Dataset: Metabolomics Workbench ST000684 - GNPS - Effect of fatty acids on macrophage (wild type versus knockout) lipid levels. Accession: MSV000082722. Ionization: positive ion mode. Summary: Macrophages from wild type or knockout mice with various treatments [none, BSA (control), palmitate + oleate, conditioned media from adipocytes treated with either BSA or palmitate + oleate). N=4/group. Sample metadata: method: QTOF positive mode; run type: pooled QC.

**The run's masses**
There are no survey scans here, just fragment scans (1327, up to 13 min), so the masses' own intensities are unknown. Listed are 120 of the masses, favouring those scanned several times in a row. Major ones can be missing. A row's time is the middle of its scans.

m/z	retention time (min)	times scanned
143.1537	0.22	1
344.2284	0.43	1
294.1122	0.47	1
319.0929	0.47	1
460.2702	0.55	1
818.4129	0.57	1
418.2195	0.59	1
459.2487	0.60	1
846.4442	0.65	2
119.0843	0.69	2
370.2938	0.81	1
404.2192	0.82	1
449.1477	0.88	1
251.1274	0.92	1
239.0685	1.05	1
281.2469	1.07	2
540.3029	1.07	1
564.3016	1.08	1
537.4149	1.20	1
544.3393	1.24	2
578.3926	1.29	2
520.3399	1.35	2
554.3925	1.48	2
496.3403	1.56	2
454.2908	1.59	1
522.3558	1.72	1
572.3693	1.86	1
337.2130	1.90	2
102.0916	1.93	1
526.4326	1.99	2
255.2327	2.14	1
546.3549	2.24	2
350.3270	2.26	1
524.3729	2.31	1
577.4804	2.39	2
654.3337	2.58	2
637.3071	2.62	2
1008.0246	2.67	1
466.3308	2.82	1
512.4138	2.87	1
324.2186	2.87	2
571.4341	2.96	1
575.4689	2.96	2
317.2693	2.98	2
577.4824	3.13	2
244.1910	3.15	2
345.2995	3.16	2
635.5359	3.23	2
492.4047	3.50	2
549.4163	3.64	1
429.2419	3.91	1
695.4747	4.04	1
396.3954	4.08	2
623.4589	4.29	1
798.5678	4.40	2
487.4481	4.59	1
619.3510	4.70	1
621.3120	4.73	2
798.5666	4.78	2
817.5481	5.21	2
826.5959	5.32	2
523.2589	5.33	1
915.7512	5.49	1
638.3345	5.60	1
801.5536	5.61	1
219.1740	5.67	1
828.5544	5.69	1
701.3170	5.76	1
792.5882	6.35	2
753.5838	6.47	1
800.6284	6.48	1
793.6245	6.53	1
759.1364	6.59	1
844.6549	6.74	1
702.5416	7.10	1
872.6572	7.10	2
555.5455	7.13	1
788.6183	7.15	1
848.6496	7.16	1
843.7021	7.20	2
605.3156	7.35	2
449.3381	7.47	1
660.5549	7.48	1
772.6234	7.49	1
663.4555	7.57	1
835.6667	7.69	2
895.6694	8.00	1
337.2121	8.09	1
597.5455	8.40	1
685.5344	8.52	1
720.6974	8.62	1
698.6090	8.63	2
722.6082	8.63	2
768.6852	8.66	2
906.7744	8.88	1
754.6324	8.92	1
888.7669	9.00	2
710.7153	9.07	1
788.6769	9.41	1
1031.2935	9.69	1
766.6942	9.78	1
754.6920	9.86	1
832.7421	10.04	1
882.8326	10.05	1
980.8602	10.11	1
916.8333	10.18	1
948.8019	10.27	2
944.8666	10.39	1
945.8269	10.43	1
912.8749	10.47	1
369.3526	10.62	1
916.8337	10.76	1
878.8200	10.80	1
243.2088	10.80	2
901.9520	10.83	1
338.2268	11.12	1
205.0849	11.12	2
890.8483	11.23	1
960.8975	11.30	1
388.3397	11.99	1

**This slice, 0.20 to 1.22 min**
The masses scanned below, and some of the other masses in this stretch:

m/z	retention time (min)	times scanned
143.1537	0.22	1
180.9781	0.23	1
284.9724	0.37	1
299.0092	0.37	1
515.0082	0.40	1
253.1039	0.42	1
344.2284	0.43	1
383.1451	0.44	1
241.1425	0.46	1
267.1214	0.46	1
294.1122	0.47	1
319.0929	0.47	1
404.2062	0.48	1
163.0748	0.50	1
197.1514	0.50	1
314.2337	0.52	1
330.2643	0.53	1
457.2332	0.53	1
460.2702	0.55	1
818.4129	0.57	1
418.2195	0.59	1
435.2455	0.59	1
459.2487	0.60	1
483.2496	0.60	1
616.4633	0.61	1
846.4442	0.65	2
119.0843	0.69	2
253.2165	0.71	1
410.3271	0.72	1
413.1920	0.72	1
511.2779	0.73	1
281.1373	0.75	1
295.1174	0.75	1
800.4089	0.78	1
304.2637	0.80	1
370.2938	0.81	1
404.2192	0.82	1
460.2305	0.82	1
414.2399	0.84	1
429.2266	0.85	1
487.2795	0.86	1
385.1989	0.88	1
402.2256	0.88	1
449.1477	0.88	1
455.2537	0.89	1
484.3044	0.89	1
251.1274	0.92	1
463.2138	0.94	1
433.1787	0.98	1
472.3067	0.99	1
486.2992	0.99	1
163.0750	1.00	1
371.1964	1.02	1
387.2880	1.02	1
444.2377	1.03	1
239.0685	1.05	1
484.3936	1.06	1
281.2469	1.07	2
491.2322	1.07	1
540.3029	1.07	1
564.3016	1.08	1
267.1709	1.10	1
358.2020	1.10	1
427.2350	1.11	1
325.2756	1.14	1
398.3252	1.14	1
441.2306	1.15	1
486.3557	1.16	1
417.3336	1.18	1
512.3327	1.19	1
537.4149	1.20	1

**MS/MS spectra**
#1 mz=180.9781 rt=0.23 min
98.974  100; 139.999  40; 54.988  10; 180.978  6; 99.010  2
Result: Likely inorganic or metal-containing ion. Confidence 0.80.

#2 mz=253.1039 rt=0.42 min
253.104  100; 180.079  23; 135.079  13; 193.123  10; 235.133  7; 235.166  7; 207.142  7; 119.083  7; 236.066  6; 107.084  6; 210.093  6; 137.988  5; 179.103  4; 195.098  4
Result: Neutral losses: C2H2O3 to 179.103.

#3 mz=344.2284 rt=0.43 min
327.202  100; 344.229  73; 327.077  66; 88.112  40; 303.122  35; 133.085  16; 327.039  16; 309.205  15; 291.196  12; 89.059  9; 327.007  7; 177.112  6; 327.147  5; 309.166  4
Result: Best ion formula, uncertain: C14H34NO8+. This spectrum alone may not be enough to confirm it. Confidence 0.66.
Fragment ions:
- m/z 89.059 C4H9O2+
- m/z 133.085 C6H13O3+
- m/z 177.112 C8H17O4+
- m/z 327.202 C14H31O8+
- m/z 344.229 C14H34NO8+ (precursor)

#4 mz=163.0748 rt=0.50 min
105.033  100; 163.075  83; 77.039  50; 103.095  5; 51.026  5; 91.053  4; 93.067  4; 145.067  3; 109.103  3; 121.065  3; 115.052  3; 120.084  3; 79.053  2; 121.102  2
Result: Best ion formula, uncertain: C10H11O2+. Possibly formed in the source. Confidence 0.68.
Fragment ions:
- m/z 77.039 C6H5+
- m/z 105.033 C7H5O+
- m/z 163.075 C10H11O2+ (precursor)

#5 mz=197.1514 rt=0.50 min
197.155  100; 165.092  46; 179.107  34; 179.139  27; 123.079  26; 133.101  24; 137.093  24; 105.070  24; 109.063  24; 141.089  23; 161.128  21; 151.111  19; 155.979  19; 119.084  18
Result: Neutral losses: C4H8 to 141.089.

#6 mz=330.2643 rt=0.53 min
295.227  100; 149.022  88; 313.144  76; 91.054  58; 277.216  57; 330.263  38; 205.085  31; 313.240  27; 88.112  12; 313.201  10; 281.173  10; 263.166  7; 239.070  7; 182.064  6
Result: Neutral losses: H2O + NH3 to 295.227. Low-mass fragments fit 91.054 C7H7+, 88.112 C5H14N+.

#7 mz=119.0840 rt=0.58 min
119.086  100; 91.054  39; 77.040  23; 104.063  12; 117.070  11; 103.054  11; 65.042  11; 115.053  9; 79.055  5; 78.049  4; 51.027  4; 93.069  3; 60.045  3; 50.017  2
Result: Low-mass fragments fit 117.070 C9H9+, 103.054 C8H7+, 93.069 C7H9+, 91.054 C7H7+, 79.055 C6H7+.

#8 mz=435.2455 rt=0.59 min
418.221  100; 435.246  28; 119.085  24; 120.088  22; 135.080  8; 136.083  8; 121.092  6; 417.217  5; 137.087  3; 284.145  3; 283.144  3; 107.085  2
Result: Low-mass fragments fit 119.085 C9H11+. Formula candidates: C21H36N2NaO6+, score 0.22.

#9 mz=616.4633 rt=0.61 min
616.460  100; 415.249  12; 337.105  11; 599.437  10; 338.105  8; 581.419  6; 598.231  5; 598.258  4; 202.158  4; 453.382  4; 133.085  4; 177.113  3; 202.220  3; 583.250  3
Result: Neutral losses: NH3 to 599.437. Formula candidates: C34H66NO6S+, score 0.26.

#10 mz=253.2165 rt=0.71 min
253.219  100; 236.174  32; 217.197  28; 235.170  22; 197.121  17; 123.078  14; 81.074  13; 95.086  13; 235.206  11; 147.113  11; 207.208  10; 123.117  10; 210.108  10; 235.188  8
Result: Neutral losses: H2O to 235.206. Low-mass fragments fit 123.117 C9H15+, 95.086 C7H11+.

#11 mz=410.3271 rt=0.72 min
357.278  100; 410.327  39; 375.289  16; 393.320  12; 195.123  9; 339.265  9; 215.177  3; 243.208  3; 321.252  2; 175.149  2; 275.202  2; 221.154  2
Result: Best ion formula, uncertain: C24H44NO4+. This spectrum alone may not be enough to confirm it. Confidence 0.58.
Fragment ions:
- m/z 357.278 C24H37O2+
- m/z 375.289 C24H39O3+
- m/z 410.327 C24H44NO4+ (precursor)

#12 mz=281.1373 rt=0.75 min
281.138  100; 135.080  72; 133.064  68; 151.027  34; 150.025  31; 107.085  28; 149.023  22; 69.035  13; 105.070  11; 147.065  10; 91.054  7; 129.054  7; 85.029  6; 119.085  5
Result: Ion C15H21O5+, likely [M+H]+ of C15H20O5; structure open. Confidence 0.74.
Fragment ions:
- m/z 85.029 C4H5O2+
- m/z 91.054 C7H7+
- m/z 105.070 C8H9+
- m/z 107.085 C8H11+
- m/z 119.085 C9H11+
- m/z 129.054 C6H9O3+
- m/z 133.064 C9H9O+
- m/z 135.080 C9H11O+
- m/z 147.065 C6H11O4+
- m/z 149.023 C8H5O3+
- m/z 281.138 C15H21O5+ (precursor)

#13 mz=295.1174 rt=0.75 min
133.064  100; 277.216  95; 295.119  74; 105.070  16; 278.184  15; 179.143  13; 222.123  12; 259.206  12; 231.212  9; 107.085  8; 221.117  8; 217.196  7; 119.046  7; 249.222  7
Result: Neutral losses: C6H10O5 to 133.064. Low-mass fragments fit 107.085 C8H11+, 105.070 C8H9+.

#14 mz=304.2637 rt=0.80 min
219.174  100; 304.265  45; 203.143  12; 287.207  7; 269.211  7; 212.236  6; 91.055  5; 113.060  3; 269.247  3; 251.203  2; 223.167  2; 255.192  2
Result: Formula candidates: C20H34NO+, score 0.58. If right, neutral C20H33NO, [M+H]+. If C20H34NO+: fragments: 219.174 C15H23O+, 212.236 C14H30N+, 203.143 C14H19O+.

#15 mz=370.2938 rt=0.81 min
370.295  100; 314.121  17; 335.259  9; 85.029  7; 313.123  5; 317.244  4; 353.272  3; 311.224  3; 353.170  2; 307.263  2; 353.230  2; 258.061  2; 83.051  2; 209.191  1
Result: Composition C21H40NO4+; not identified further.

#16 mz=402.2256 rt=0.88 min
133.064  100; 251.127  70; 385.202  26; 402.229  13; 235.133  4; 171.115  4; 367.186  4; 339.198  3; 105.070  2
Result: Best ion formula, uncertain: C23H32NO5+. Confidence 0.67.
Fragment ions:
- m/z 133.064 C9H9O+
- m/z 235.133 C14H19O3+
- m/z 251.127 C14H19O4+
- m/z 385.202 C23H29O5+
- m/z 402.229 C23H32NO5+ (precursor)

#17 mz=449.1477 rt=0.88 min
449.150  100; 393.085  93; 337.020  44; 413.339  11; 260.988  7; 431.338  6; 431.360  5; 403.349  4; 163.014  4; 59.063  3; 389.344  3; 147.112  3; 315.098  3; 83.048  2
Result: Neutral losses: C4H8 to 393.085. Formula candidates: C21H26N2O7P+, score 0.17.

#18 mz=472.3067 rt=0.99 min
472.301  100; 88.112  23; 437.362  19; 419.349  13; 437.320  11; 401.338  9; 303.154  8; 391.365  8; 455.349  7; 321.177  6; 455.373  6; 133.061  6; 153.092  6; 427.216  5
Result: Low-mass fragments fit 88.112 C5H14N+.

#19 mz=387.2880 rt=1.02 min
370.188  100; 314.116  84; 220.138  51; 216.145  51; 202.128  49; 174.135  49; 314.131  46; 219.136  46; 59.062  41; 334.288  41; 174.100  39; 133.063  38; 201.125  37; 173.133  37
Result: Low-mass fragments fit 173.133 C13H17+.

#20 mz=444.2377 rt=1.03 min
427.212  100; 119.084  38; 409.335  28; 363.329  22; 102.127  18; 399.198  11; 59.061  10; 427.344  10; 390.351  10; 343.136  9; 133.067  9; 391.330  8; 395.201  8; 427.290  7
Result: Neutral losses: NH3 to 427.212. Low-mass fragments fit 102.127 C6H16N+, 59.061 C2H7N2+.

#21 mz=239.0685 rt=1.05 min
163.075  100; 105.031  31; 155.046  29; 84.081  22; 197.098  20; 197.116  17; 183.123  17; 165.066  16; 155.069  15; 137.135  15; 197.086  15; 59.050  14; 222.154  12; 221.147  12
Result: Low-mass fragments fit 84.081 C5H10N+, 59.050 C3H7O+.

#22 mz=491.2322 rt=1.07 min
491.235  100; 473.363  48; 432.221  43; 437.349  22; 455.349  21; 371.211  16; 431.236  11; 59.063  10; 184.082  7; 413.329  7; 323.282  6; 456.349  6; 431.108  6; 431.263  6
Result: No confident match or formula.

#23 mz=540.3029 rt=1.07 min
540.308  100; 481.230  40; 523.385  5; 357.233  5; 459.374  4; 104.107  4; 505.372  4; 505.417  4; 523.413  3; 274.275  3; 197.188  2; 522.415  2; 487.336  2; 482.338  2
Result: Neutral losses: C3H9N to 481.230. Low-mass fragments fit 104.107 C5H14NO+.

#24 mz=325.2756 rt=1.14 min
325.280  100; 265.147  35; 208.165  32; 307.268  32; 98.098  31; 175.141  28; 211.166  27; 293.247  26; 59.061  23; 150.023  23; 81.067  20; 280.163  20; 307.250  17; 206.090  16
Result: Low-mass fragments fit 59.061 C2H7N2+.

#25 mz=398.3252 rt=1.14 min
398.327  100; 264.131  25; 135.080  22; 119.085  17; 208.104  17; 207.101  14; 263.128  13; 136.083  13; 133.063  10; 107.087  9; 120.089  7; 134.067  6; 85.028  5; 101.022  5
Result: Best ion formula, uncertain: C23H44NO4+.

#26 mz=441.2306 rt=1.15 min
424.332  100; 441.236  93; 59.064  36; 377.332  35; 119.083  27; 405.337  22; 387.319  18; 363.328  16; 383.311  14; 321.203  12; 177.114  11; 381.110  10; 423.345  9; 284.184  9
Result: Not annotated.

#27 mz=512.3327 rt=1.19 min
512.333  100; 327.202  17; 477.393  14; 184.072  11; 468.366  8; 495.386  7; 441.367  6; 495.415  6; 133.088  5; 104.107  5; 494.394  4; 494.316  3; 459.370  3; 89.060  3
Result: Best ion formula, uncertain: C24H51NO8P+.

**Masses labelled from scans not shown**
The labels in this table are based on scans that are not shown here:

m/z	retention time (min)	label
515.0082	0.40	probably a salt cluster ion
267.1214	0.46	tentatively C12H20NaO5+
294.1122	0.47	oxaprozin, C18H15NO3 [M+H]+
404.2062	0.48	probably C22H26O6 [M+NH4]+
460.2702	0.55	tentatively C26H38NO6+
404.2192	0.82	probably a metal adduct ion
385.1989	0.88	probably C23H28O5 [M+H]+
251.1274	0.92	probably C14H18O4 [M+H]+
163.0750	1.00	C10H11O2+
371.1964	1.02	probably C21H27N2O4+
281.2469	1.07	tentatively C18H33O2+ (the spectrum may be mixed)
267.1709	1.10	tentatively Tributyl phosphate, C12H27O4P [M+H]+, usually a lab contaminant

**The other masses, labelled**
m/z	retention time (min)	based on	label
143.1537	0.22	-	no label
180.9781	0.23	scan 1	probably an inorganic or metal-containing ion
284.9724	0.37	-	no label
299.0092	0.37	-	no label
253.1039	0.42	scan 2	no label
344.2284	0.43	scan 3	tentatively C14H34NO8+
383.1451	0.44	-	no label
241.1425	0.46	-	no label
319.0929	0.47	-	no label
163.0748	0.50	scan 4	tentatively C10H11O2+
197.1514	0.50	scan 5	no label
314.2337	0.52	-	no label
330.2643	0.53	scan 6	no label
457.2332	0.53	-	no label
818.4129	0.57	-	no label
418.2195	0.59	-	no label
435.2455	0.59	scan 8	no label
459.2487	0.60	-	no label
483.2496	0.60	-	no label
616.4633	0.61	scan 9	no label
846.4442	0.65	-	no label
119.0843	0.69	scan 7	no label
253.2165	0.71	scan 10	no label
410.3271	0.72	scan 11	tentatively C24H44NO4+
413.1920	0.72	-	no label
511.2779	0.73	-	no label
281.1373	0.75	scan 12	probably C15H20O5 [M+H]+
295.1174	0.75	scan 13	no label
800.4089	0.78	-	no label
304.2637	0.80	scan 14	no label
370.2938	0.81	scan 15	probably C21H40NO4+
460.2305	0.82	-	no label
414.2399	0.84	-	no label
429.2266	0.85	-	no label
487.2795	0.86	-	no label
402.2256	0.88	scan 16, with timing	probably [M+NH4]+ of the molecule that gives 385.1989 (C23H28O5)
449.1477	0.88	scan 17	no label
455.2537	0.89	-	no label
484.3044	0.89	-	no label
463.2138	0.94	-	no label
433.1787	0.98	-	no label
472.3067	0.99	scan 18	no label
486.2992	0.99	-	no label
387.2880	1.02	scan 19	no label
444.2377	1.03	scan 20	no label
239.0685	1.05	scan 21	no label
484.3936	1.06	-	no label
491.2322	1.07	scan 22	no label
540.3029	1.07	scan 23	no label
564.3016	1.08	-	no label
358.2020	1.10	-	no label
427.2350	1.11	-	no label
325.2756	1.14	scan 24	no label
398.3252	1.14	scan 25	tentatively C23H44NO4+
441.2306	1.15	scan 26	no label
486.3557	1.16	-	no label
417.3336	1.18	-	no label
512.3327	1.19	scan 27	tentatively C24H51NO8P+
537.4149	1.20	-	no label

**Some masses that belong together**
- At 0.88 min, 2 masses probably come from one molecule, C23H28O5: 385.1989 [M+H]+ and 402.2256 [M+NH4]+.